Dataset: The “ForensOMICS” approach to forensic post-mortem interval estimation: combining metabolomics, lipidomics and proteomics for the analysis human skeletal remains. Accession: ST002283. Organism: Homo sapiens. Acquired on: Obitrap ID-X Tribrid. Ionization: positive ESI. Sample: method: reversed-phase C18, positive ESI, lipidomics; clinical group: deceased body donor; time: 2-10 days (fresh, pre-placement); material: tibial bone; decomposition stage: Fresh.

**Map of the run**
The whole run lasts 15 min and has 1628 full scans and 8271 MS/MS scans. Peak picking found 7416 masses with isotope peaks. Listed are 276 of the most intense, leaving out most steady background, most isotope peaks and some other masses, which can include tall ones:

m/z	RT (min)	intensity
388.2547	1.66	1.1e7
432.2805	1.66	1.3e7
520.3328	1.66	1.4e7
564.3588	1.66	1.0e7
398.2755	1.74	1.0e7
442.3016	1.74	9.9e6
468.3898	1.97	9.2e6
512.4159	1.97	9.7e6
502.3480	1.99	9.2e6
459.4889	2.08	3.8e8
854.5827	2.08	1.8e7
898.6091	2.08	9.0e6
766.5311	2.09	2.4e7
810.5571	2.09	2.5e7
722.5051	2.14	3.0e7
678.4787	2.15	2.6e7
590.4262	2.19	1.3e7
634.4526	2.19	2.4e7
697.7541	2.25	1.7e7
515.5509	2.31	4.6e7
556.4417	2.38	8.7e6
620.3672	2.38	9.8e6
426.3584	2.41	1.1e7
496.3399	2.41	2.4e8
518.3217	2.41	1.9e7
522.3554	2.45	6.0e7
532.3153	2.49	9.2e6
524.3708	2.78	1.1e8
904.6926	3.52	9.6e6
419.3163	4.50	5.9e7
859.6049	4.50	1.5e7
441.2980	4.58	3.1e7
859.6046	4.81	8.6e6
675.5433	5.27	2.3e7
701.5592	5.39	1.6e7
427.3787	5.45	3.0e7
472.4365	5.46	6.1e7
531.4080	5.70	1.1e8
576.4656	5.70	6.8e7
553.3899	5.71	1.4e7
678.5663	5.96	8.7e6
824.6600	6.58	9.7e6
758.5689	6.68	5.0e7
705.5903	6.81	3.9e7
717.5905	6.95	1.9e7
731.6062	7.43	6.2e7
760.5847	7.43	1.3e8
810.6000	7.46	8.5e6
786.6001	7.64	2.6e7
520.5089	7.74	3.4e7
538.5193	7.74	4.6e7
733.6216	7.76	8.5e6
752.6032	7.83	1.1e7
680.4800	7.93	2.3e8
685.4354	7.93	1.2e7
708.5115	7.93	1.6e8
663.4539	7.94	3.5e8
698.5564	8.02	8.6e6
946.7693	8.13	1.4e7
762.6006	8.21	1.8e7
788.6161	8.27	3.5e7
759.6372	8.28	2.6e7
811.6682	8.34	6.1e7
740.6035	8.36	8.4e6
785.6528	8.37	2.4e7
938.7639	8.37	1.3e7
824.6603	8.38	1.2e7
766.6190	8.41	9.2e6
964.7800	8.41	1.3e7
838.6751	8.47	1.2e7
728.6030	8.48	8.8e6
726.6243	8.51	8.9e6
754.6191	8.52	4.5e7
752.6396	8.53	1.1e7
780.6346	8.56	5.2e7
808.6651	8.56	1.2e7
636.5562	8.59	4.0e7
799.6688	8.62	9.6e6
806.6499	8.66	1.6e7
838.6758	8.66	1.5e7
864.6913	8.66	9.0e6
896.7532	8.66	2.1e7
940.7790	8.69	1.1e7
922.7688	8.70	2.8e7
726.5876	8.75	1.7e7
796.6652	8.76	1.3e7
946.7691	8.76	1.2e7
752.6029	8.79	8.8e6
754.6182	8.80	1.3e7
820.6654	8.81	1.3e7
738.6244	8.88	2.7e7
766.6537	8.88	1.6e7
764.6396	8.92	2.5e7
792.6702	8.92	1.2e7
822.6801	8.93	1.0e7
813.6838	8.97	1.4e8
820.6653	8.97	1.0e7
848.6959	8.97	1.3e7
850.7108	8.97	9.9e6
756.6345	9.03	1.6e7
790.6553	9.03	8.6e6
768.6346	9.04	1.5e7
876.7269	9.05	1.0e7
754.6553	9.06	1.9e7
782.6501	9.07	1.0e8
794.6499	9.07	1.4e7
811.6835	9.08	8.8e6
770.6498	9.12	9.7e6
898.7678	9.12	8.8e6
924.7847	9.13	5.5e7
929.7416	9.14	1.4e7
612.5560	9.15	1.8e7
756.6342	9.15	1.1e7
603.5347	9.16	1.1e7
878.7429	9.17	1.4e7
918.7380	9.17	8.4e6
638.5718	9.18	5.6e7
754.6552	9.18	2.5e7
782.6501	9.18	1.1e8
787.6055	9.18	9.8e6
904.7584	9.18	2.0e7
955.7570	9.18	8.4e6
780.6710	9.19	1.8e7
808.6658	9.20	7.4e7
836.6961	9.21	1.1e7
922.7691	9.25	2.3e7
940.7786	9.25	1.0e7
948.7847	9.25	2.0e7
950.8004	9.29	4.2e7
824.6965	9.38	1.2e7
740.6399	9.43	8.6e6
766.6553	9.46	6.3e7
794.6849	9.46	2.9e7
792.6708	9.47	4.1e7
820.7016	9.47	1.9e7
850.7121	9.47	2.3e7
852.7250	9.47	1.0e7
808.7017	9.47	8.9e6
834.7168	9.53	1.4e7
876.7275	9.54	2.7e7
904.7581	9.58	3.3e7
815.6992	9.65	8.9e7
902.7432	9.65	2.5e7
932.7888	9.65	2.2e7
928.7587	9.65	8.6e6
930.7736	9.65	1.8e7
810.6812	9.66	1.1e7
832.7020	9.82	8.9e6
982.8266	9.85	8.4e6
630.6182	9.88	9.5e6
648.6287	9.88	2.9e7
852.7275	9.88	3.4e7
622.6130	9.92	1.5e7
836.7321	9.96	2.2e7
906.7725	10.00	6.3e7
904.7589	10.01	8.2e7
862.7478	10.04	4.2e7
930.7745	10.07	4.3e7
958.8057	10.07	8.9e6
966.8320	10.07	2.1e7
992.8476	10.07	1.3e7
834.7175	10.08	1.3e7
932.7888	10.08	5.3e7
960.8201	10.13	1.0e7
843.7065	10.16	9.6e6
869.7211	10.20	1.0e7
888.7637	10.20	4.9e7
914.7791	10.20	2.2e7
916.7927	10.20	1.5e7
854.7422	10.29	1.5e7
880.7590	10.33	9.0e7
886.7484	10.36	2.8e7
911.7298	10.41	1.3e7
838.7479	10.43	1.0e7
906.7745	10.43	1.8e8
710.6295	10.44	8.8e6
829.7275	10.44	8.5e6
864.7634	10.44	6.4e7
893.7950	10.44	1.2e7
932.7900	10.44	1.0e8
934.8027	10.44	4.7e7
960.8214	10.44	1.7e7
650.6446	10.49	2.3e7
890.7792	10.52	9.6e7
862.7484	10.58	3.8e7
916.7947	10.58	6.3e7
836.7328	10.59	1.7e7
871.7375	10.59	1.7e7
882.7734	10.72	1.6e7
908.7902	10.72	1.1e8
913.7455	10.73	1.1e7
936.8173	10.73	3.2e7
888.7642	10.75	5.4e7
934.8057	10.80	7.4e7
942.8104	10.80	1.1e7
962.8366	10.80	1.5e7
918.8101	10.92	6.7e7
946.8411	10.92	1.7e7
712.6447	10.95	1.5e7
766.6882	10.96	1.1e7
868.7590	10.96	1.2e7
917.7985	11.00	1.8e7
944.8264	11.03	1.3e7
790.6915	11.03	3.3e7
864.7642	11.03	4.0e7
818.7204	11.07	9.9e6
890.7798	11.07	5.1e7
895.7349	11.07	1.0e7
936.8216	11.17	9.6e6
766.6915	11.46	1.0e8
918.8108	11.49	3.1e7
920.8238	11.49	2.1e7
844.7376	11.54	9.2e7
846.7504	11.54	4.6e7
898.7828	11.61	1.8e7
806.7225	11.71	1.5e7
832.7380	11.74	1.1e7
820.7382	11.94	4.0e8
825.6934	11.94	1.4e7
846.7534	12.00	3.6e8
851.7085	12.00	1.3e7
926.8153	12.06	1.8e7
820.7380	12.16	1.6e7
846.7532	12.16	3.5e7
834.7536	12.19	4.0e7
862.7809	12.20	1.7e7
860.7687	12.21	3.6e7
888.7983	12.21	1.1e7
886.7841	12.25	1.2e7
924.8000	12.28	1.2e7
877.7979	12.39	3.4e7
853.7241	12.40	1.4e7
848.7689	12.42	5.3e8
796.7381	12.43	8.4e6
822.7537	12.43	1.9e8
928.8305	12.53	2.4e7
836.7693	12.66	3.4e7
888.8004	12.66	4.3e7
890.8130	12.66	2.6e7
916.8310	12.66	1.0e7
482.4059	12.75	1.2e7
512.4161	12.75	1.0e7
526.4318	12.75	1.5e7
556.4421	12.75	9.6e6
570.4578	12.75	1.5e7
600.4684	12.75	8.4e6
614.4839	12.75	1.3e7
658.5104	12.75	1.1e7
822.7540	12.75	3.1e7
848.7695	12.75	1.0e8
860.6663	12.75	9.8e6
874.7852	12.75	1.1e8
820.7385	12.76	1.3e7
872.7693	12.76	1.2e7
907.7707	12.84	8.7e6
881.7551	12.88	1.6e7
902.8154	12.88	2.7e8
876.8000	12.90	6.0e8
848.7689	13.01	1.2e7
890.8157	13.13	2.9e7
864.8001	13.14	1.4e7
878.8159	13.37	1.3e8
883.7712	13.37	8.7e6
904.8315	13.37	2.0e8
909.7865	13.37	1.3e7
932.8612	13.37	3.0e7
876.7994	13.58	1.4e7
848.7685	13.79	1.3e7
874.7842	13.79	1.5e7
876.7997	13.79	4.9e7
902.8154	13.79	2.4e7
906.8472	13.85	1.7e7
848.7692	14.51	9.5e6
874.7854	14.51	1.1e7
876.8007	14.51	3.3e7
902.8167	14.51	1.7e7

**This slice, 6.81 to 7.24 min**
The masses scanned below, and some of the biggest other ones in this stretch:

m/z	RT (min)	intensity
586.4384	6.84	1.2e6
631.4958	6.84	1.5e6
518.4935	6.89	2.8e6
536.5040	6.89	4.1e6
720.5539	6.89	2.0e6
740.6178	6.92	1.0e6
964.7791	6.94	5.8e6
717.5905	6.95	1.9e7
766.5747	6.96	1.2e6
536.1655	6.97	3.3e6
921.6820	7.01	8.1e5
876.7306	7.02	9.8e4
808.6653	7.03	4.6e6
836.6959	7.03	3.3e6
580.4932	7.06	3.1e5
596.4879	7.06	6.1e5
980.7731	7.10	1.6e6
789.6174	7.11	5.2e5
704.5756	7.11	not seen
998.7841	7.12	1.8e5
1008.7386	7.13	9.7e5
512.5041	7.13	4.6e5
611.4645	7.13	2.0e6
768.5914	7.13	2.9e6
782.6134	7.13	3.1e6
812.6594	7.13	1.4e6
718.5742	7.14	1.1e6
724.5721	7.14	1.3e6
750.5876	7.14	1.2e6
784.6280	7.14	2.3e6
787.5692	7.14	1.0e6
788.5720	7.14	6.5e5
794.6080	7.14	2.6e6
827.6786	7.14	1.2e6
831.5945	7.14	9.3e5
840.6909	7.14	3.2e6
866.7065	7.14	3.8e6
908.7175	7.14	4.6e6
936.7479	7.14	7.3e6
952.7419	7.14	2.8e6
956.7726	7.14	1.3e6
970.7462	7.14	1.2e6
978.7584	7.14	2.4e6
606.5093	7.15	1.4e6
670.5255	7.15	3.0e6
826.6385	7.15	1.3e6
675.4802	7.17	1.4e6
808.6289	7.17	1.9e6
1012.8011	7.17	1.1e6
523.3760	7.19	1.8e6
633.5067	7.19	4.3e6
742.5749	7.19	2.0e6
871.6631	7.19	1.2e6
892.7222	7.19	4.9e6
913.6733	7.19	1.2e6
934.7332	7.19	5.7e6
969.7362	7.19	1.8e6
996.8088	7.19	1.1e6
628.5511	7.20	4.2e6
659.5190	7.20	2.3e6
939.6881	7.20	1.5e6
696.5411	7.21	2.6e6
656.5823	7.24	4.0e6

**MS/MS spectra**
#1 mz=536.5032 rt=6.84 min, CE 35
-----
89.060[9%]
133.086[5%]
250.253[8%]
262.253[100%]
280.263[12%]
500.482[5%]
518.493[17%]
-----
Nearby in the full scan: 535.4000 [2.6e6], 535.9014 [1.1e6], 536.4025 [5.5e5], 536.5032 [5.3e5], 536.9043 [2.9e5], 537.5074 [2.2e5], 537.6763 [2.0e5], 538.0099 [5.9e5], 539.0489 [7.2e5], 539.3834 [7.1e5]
C34H66NO3+; most likely C34H65NO3 as [M+H]+. No structure assigned.

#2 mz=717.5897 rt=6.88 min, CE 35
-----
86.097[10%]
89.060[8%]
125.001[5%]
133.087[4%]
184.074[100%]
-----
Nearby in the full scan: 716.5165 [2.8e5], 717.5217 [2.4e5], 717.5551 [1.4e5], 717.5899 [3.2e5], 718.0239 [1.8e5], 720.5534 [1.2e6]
C40H82N2O6P+; most likely C40H81N2O6P as [M+H]+. No structure assigned.

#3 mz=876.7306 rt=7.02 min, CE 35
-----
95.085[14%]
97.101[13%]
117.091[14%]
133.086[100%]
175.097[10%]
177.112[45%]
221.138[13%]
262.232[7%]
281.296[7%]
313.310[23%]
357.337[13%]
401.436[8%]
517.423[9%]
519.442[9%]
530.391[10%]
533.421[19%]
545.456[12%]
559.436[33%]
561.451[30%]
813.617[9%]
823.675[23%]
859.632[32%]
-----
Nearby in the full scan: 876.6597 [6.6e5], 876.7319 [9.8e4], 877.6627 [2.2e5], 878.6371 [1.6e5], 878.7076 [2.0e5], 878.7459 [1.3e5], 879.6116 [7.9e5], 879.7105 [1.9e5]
Best ion formula, uncertain: C53H98NO8+. The spectrum may be mixed.

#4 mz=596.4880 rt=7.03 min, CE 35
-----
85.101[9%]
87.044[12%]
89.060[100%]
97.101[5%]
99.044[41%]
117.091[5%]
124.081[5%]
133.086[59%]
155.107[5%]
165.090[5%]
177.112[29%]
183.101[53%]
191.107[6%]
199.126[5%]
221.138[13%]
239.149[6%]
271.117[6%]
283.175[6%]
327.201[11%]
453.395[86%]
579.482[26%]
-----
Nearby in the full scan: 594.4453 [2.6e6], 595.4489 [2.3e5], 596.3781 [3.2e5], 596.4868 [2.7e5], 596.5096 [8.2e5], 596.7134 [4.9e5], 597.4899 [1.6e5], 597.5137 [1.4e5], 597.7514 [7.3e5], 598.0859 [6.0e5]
Best ion formula, uncertain: C35H66NO6+. This spectrum alone may not be enough to confirm it. The spectrum may be mixed.

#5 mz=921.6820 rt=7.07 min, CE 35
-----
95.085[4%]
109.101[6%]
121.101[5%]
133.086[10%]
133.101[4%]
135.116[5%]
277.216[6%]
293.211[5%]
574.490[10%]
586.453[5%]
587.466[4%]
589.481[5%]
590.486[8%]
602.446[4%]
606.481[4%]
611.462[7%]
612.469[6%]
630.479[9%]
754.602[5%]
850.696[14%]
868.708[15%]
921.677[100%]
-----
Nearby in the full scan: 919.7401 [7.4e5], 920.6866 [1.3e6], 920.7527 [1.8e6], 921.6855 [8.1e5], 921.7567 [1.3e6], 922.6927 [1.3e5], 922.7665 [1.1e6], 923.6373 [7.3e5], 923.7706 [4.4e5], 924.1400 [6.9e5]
Low-mass fragments fit 135.116 C10H15+, 121.101 C9H13+, 109.101 C8H13+, 95.085 C7H11+. No confident formula. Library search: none. The spectrum may be mixed.

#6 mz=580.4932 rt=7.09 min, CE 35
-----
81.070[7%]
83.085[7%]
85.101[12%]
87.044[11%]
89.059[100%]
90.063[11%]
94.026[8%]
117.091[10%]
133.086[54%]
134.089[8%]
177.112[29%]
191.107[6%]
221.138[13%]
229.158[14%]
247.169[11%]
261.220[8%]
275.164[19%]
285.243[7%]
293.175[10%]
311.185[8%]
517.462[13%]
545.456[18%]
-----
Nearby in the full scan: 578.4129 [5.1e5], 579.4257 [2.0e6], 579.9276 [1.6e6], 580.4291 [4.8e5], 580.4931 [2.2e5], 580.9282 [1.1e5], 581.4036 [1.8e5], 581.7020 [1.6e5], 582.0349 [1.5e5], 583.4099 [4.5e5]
C35H66NO5+; most likely C35H62O5 as [M+NH4]+. No structure assigned. The spectrum may be mixed.

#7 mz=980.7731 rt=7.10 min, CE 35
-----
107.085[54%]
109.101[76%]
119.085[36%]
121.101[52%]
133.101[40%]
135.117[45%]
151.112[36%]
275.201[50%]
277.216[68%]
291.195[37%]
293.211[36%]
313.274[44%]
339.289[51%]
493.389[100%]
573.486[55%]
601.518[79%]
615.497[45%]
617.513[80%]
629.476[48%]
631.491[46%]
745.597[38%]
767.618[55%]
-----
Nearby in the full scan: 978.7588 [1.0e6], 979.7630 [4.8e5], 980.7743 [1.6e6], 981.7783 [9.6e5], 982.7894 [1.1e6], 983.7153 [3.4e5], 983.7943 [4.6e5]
Low-mass fragments fit 151.112 C10H15O+, 135.117 C10H15+, 121.101 C9H13+, 109.101 C8H13+, 107.085 C8H11+. No confident formula. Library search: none.

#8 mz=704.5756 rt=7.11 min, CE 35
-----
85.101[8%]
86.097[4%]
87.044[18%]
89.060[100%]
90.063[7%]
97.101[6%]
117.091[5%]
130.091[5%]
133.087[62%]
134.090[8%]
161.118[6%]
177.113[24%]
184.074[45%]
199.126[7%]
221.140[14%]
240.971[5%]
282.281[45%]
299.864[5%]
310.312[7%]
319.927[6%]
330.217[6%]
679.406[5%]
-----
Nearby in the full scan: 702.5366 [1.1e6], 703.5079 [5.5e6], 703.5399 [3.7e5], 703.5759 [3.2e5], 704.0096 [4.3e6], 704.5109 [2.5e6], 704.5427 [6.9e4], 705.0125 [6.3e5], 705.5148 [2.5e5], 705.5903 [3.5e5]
Low-mass fragments fit 117.091 C6H13O2+, 97.101 C7H13+, 89.060 C4H9O2+, 87.044 C4H7O2+, 85.101 C6H13+. No confident formula. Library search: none.

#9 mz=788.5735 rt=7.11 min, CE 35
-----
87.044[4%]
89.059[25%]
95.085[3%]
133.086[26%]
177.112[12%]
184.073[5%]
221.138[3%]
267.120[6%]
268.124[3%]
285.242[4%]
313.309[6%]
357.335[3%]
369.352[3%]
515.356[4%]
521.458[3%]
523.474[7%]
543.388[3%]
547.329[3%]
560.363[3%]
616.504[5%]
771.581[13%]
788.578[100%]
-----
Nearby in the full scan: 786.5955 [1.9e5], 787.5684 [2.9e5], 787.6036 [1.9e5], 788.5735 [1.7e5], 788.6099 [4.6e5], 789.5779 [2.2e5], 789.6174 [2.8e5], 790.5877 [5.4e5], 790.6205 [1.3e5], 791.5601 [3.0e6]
Low-mass fragments fit 95.085 C7H11+, 89.059 C4H9O2+, 87.044 C4H7O2+. No confident formula. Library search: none. The spectrum may be mixed.

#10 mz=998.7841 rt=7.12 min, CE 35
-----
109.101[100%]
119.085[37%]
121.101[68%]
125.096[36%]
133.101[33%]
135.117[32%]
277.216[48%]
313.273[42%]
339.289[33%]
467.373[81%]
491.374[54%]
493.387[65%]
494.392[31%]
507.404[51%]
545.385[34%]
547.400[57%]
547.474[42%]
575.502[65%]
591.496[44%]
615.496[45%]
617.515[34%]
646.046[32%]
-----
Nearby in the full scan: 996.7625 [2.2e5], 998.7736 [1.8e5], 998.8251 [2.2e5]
Best ion formula, uncertain: C57H108NO12+.

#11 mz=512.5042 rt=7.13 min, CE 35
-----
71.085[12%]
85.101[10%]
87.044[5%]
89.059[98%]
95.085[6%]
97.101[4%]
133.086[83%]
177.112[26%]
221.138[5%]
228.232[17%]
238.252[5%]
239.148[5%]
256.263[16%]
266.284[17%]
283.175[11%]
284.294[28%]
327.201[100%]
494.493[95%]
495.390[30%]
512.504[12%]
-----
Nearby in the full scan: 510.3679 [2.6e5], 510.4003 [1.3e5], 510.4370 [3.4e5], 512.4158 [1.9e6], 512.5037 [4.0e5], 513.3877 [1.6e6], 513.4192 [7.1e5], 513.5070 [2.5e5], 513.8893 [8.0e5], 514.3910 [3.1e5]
Losses from the precursor: H2O to 494.493. Ion formula C32H66NO3+; adduct and structure open. Likely class: Sphingolipids. The spectrum may be mixed.

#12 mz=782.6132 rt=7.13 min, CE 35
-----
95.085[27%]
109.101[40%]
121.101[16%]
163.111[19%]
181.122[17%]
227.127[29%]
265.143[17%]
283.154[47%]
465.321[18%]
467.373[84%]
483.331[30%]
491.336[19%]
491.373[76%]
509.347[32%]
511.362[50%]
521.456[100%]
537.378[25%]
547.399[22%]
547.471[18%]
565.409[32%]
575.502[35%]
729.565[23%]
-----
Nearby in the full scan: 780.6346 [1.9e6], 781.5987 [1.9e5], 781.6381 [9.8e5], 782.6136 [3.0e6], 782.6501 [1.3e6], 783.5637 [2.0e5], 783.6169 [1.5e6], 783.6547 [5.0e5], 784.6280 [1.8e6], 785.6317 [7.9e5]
Best ion formula, uncertain: C45H84NO9+.

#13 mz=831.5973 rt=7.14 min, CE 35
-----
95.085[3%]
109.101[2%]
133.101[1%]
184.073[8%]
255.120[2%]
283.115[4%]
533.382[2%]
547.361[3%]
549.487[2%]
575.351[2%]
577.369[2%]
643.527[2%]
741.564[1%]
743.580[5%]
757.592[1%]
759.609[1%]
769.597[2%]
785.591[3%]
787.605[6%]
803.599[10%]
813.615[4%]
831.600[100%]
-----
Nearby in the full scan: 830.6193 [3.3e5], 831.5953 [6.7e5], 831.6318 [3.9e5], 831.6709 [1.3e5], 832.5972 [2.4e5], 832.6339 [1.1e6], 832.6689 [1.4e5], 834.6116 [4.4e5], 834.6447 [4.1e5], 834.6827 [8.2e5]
Losses from the precursor: CO2 to 787.605, CH2O2 to 785.591. Low-mass fragments fit 109.101 C8H13+, 95.085 C7H11+. No confident formula. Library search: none.

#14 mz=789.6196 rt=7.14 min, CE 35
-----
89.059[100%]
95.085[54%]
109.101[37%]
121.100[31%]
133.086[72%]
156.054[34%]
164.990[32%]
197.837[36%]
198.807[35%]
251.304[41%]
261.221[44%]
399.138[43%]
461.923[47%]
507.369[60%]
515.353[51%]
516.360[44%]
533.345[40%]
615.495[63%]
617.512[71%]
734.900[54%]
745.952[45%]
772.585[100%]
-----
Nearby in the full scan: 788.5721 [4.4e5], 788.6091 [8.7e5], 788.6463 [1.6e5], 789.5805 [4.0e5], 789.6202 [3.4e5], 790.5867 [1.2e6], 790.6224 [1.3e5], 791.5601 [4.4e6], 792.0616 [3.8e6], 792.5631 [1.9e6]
Best ion formula, uncertain: C44H87NO8P+. The selected precursor is its M+1 isotope peak. The spectrum may be mixed.

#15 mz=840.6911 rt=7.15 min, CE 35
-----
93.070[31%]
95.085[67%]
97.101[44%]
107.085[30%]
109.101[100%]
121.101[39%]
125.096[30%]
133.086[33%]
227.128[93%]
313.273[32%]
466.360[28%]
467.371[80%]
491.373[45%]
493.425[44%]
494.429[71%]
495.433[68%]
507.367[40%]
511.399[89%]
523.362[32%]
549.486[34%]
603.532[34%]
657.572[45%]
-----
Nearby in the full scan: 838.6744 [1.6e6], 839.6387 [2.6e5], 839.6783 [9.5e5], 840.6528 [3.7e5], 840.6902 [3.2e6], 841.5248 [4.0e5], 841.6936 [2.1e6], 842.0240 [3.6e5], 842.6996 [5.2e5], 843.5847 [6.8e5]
Low-mass fragments fit 121.101 C9H13+, 109.101 C8H13+, 97.101 C7H13+, 95.085 C7H11+, 93.070 C7H9+. No confident formula. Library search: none.

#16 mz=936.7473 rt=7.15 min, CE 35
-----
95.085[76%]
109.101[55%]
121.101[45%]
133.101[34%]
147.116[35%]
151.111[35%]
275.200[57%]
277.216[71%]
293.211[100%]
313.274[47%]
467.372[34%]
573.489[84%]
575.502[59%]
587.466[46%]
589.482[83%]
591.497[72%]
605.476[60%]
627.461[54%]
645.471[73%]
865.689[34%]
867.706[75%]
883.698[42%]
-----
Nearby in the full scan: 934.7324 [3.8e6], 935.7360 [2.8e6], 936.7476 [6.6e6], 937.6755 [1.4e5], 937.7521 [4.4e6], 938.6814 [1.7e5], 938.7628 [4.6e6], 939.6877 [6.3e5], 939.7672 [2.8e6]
Best ion formula, uncertain: C55H102NO10+.

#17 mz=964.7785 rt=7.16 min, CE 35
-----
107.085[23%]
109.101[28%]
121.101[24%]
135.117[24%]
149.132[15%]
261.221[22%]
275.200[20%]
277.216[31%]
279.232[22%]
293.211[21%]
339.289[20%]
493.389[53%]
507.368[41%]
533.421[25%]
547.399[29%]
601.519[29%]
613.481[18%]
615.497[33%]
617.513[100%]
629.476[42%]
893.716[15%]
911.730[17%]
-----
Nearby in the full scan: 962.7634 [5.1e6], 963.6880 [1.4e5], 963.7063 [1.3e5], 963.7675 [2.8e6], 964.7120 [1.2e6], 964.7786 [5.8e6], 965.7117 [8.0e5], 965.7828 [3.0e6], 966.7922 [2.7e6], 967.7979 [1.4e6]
Low-mass fragments fit 149.132 C11H17+, 135.117 C10H15+, 121.101 C9H13+, 109.101 C8H13+, 107.085 C8H11+. No confident formula. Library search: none.

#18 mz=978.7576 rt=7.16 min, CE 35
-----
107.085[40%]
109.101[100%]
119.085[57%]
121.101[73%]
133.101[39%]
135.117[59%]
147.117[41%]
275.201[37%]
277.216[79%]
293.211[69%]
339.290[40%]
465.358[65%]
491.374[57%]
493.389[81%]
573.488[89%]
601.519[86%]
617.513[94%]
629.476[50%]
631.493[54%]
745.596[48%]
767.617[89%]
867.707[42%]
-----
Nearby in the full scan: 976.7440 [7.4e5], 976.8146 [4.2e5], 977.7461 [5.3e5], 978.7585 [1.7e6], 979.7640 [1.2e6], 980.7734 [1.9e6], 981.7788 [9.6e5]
Low-mass fragments fit 147.117 C11H15+, 135.117 C10H15+, 121.101 C9H13+, 119.085 C9H11+, 109.101 C8H13+. No confident formula. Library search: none.

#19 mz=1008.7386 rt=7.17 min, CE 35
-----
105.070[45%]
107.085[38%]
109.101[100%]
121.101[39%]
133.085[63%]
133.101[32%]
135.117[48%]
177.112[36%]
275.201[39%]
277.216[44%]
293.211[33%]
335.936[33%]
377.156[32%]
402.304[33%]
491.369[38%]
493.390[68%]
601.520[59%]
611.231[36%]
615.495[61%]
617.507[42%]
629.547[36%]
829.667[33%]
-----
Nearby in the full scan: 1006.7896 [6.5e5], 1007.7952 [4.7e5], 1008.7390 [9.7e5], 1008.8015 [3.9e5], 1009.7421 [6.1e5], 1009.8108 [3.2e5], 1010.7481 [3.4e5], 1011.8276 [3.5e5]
Low-mass fragments fit 135.117 C10H15+, 121.101 C9H13+, 109.101 C8H13+, 107.085 C8H11+, 105.070 C8H9+. No confident formula. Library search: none.

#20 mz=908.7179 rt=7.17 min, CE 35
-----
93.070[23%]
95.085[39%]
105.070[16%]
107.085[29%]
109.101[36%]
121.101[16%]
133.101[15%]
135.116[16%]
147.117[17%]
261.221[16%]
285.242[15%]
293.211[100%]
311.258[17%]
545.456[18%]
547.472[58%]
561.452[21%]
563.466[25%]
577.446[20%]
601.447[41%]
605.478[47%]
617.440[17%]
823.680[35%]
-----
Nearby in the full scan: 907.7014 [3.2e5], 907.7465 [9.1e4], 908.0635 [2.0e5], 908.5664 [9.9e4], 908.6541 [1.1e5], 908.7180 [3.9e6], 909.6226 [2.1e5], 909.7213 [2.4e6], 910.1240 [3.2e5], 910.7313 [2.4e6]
Low-mass fragments fit 147.117 C11H15+, 109.101 C8H13+, 107.085 C8H11+, 95.085 C7H11+, 93.070 C7H9+. No confident formula. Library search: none.

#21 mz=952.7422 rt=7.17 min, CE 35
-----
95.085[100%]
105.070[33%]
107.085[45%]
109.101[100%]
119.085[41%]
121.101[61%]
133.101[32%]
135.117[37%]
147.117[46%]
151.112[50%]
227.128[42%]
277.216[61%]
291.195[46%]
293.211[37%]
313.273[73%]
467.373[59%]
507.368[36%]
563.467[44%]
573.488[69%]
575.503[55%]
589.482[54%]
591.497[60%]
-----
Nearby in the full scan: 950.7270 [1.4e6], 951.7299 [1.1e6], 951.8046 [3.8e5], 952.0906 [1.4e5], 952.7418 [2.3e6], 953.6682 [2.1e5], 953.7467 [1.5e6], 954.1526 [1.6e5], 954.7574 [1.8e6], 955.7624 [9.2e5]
Low-mass fragments fit 151.112 C10H15O+, 147.117 C11H15+, 121.101 C9H13+, 109.101 C8H13+, 95.085 C7H11+. No confident formula. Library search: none.

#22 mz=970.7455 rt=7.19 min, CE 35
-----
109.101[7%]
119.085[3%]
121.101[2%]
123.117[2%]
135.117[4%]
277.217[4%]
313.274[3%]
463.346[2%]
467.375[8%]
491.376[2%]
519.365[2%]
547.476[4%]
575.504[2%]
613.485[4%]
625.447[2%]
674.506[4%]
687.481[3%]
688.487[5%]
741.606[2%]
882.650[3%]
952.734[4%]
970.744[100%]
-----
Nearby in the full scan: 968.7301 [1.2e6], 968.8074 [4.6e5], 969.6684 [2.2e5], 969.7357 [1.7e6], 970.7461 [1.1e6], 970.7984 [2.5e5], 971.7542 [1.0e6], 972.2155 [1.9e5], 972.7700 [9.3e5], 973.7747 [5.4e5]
Losses from the precursor: H2O to 952.734. Low-mass fragments fit 135.117 C10H15+, 123.117 C9H15+, 121.101 C9H13+, 119.085 C9H11+, 109.101 C8H13+. No confident formula. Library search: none.

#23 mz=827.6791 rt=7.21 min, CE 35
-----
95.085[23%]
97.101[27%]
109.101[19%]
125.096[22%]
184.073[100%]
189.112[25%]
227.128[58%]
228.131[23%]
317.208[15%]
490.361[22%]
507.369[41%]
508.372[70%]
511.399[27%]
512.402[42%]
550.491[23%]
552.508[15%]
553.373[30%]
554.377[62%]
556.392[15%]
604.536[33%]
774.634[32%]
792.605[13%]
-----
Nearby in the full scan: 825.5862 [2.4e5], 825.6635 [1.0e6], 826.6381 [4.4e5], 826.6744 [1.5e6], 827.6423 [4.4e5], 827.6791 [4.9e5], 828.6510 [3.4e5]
Low-mass fragments fit 125.096 C8H13O+, 109.101 C8H13+, 97.101 C7H13+, 95.085 C7H11+. No confident formula. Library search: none.

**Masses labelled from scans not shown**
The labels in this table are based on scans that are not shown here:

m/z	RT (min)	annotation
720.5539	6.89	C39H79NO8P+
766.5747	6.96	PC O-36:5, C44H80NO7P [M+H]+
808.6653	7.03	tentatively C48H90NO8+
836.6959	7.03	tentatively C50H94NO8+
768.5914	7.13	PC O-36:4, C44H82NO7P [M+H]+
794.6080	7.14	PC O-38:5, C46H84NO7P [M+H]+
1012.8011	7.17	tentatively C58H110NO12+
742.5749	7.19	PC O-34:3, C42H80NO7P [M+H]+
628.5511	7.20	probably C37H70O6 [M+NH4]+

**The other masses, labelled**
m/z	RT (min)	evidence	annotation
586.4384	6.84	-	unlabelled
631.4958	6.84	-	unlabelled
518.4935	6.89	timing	probably [M+H-H2O]+ of the molecule that gives 536.5040 (C34H65NO3)
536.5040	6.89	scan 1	probably C34H65NO3 [M+H]+
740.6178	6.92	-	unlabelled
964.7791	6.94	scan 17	unlabelled
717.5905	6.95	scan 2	probably C40H81N2O6P [M+H]+
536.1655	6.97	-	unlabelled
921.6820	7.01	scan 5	unlabelled
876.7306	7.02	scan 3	tentatively C53H98NO8+ (the spectrum may be mixed)
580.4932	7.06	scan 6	probably C35H62O5 [M+NH4]+ (the spectrum may be mixed)
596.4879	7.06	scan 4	tentatively C35H66NO6+ (the spectrum may be mixed)
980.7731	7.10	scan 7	unlabelled
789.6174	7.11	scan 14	perhaps an isotope peak of C44H87NO8P+
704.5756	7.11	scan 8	unlabelled
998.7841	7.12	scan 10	tentatively C57H108NO12+
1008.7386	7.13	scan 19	unlabelled
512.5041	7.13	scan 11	C32H66NO3+ (the spectrum may be mixed)
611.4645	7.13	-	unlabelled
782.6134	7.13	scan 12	tentatively C45H84NO9+
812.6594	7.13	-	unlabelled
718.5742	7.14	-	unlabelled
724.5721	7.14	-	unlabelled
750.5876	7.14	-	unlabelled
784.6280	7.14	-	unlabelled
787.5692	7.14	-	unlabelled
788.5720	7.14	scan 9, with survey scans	probably an isotope peak of 787.5692
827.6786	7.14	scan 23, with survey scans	probably an isotope peak of 826.6747
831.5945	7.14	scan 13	unlabelled
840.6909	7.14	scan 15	unlabelled
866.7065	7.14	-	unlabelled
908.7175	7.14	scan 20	unlabelled
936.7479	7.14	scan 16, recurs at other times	tentatively C55H102NO10+ (perhaps background, or a peak's tail)
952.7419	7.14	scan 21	unlabelled
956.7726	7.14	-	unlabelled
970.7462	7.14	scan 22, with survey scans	probably an isotope peak of 969.7362
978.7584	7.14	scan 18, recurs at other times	unlabelled (perhaps background, or a peak's tail)
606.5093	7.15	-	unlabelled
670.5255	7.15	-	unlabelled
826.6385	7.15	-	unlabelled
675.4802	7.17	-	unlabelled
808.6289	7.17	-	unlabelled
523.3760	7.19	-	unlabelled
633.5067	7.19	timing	probably [M+Na]+ of the molecule that gives 628.5511 (C37H70O6)
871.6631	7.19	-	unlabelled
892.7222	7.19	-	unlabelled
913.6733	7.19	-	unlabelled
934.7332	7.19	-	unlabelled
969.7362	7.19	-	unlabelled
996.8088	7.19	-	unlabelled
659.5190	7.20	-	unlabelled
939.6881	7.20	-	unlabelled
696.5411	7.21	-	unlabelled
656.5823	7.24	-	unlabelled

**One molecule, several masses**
- At 6.89 min, 2 masses probably come from one molecule, C34H65NO3: 536.5040 [M+H]+ and 518.4935 [M+H-H2O]+.
- At 7.20 min, 2 masses probably come from one molecule, C37H70O6: 628.5511 [M+NH4]+ and 633.5067 [M+Na]+.